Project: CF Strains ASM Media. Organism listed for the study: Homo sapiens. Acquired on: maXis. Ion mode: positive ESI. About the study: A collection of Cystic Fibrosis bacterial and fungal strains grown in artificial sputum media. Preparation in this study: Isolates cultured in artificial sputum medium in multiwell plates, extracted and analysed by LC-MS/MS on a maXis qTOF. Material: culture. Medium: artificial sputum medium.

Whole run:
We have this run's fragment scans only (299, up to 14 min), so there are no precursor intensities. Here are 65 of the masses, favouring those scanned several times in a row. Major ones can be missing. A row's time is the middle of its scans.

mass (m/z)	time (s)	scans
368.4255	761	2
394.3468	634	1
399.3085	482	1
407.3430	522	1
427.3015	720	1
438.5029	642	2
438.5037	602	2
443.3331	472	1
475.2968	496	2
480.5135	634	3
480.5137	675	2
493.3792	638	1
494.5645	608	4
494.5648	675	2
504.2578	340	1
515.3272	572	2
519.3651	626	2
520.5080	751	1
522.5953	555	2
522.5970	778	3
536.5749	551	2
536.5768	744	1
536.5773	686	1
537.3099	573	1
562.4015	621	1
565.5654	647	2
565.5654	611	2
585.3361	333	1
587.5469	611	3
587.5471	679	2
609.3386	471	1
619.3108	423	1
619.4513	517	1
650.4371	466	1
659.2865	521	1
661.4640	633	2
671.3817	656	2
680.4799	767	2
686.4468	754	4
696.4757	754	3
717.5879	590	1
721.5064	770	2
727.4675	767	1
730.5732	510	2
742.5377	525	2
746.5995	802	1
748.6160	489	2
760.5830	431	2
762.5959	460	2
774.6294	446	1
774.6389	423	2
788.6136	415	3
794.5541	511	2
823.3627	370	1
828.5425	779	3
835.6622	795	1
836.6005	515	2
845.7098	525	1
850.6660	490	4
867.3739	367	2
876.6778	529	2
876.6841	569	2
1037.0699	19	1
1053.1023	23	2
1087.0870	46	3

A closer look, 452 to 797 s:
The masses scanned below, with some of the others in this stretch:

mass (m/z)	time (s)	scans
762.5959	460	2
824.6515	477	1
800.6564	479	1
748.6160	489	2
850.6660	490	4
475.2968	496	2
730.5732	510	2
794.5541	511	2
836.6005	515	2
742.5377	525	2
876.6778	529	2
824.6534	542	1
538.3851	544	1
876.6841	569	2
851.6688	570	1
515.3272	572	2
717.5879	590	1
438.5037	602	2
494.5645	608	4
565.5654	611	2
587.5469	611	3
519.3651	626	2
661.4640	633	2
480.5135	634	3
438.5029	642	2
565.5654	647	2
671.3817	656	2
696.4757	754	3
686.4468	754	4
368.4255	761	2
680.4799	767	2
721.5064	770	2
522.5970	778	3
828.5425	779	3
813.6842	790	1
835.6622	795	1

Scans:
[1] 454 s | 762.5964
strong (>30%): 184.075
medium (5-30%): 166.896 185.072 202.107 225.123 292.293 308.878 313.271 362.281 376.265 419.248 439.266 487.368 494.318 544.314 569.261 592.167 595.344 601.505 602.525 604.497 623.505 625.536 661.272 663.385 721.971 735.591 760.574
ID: A weak lead: PC 34:0, C42H85NO8P, [M]+. (p = 0.57).
Annotated peaks: 202.107 = C9H16NO4+; 225.123 = C9H22O4P+; 313.271 = C19H37O3+; 376.265 = C26H34NO+; 602.525 = C35H73NO4P+; 623.505 = C34H72O7P+; 735.591 = C41H84O8P+ (HCN lost)

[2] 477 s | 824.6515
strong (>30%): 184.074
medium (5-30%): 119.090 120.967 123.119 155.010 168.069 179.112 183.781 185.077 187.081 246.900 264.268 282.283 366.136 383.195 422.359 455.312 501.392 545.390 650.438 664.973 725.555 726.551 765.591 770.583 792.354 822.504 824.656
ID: [M+H]+ of PC O-40:4, C48H90NO7P (rule-based lipid annotation). Sum composition; the individual chains are not resolved.
Annotated peaks: 155.010 = C3H8O5P+; 184.074 = C5H15NO4P+; 264.268 = C18H34N+; 455.312 = C22H48O7P+; 501.392 = C32H53O4+; 824.656 = C48H91NO7P+ precursor

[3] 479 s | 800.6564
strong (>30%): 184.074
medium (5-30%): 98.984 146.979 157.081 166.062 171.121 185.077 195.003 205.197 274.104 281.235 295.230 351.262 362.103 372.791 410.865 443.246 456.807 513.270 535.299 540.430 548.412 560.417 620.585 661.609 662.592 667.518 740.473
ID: A weak lead: PC O-38:2, C46H90NO7P, [M+H]+. (p = 0.57).
Annotated peaks: 98.984 = H4O4P+; 166.062 = C5H13NO3P+; 184.074 = C5H15NO4P+; 205.197 = C15H25+; 274.104 = C8H21NO7P+; 548.412 = C29H59NO6P+

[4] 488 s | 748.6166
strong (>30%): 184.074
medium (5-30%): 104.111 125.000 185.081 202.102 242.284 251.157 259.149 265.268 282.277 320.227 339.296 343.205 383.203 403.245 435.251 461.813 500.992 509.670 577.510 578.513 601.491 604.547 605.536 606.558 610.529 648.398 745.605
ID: A weak lead: PC O-34:0, C42H86NO7P, [M+H]+. (p = 0.57).
Annotated peaks: 125.000 = C2H6O4P+; 185.081 = C9H13O4+; 242.284 = C16H36N+; 606.558 = C35H77NO4P+

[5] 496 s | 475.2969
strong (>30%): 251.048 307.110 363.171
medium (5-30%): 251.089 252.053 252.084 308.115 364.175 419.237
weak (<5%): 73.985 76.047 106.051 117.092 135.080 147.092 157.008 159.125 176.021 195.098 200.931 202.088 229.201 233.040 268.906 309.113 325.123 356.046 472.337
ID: [M+H]+ of C28H43O4P; best candidate, uncertain: bis(2,4-ditert-butylphenyl) hydrogen phosphate, CC(C)(C)c1ccc(OP(=O)(O)Oc2ccc(C(C)(C)C)cc2C(C)(C)C)c(C(C)(C)C)c1. (p = 0.66). Likely class: Organic phosphoric acids and derivatives.
Annotated peaks: 135.080 = C9H11O+; 307.110 = C16H20O4P+; 363.171 = C20H28O4P+; 419.237 = C24H36O4P+ (C4H8 lost)
Possible structures for C28H43O4P [M+H]+ (probability): bis(2,4-ditert-butylphenyl) hydrogen phosphate, CC(C)(C)c1ccc(OP(=O)(O)Oc2ccc(C(C)(C)C)cc2C(C)(C)C)c(C(C)(C)C)c1, p=0.66; something else, p=0.34

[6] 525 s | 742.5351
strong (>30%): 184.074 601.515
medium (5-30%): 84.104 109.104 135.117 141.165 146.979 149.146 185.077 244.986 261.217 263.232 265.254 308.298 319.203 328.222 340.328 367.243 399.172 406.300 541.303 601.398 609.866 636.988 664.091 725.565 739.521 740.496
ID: Composition C41H77NO8P+; not identified further. (p = 0.97). Likely class: Glycerophospholipids.
Annotated peaks: 135.117 = C10H15+; 141.165 = C10H21+; 244.986 = C8H6O7P+; 265.254 = C18H33O+; 319.203 = C16H32O4P+; 328.222 = C14H35NO5P+; 367.243 = C28H31+

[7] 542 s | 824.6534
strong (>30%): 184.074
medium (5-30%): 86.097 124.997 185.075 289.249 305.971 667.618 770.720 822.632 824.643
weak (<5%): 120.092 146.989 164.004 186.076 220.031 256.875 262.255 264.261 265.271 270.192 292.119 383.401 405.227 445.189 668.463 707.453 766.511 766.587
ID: [M+H]+ of PC O-40:4, C48H90NO7P (rule-based lipid annotation).
Annotated peaks: 86.097 = C5H12N+; 824.643 = C48H91NO7P+ precursor

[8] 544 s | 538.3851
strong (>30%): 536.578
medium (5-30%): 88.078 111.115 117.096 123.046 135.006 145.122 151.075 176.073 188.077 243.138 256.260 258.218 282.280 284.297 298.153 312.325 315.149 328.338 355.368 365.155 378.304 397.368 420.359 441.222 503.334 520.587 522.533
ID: Best ion formula, uncertain: C27H57NO7P+. A better scan would help confirm this.

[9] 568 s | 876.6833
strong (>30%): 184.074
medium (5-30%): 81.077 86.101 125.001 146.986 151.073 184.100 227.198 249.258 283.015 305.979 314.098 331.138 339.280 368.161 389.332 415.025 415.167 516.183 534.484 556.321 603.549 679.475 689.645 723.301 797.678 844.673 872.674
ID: Probably PC O-44:6, C52H94NO7P, as [M+H]+. (p = 0.74).
Annotated peaks: 125.001 = C2H6O4P+; 184.074 = C5H15NO4P+; 249.258 = C18H33+; 679.475 = C39H68O7P+; 689.645 = C45H85O4+

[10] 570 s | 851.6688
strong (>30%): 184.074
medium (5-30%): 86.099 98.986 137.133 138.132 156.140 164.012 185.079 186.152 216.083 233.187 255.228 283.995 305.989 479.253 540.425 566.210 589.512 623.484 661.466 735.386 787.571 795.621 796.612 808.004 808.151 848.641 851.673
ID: Best ion formula, uncertain: C47H93N2NaO7P+. This ion alone may not settle the call. (p = 0.69).
Annotated peaks: 137.133 = C10H17+

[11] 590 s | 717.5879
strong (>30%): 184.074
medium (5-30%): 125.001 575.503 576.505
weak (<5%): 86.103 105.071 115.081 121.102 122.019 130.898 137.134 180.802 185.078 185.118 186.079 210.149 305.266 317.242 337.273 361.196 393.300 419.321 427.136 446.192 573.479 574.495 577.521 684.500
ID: Lipid: SM 35:1;O2 (C40H81N2O6P, [M+H]+).
Annotated peaks: 125.001 = C2H6O4P+

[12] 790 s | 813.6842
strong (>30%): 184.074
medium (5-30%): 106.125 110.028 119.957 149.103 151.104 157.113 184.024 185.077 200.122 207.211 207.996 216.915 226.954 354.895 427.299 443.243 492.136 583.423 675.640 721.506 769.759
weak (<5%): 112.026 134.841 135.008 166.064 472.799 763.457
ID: sphingomyelin; SM 42:2;O2; C47H93N2O6P; [M+H]+.
Annotated peaks: 166.064 = C12H8N+; 184.074 = C5H15NO4P+; 207.211 = C15H27+

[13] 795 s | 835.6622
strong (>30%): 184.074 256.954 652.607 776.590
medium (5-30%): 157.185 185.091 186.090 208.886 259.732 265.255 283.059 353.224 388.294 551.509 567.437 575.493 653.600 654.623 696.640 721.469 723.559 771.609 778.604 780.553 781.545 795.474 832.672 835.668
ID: Comes out with scan 12, and the two masses fit one molecule, C47H93N2O6P, as [M+H]+ there and [M+Na]+ here. So this ion is probably C47H93N2NaO6P+.
Annotated peaks: 265.255 = C18H33O+; 388.294 = C19H44NNaO3P+; 776.590 = C44H84NNaO6P+ (C3H9N lost); 778.604 = C44H86NNaO6P+ (C3H7N lost); 835.668 = C47H93N2NaO6P+ precursor

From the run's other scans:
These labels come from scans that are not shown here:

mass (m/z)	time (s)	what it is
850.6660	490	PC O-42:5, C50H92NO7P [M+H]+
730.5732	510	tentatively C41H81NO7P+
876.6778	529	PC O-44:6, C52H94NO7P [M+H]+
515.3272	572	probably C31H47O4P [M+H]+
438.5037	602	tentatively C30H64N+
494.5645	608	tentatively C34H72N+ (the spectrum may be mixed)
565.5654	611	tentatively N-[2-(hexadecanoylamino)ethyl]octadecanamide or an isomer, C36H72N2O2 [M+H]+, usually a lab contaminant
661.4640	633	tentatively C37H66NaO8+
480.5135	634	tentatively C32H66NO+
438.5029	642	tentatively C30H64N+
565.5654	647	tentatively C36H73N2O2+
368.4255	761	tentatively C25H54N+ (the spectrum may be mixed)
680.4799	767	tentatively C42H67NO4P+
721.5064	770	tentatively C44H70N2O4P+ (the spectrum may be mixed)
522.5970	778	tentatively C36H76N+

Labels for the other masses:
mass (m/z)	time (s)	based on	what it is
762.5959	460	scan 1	tentatively PC 34:0, C42H85NO8P [M]+
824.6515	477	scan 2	PC O-40:4, C48H90NO7P [M+H]+
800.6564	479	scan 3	tentatively PC O-38:2, C46H90NO7P [M+H]+
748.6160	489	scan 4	tentatively PC O-34:0, C42H86NO7P [M+H]+
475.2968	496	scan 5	tentatively bis(2,4-ditert-butylphenyl) hydrogen phosphate, C28H43O4P [M+H]+, usually a lab contaminant
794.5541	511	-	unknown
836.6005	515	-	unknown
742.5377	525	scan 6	C41H77NO8P+
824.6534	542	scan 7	PC O-40:4, C48H90NO7P [M+H]+
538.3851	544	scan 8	tentatively C27H57NO7P+
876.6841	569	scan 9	likely PC O-44:6, C52H94NO7P [M+H]+
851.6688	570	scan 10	tentatively C47H93N2NaO7P+
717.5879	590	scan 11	SM 35:1;O2, C40H81N2O6P [M+H]+
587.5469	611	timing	probably [M+Na]+ of the molecule that gives 565.5654 (tentatively N-[2-(hexadecanoylamino)ethyl]octadecanamide or an isomer), usually a lab contaminant
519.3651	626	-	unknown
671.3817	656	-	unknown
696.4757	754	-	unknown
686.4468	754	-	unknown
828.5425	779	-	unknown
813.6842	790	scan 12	SM 42:2;O2, C47H93N2O6P [M+H]+
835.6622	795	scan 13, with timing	probably [M+Na]+ of the molecule that gives 813.6842 (SM 42:2;O2)

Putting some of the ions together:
- At 611 s, 2 masses probably come from one molecule, tentatively N-[2-(hexadecanoylamino)ethyl]octadecanamide or an isomer (C36H72N2O2), usually a lab contaminant: 565.5654 [M+H]+ and 587.5469 [M+Na]+.
- At 790 s, 2 masses probably come from one molecule, SM 42:2;O2 (C47H93N2O6P): 813.6842 [M+H]+ and 835.6622 [M+Na]+.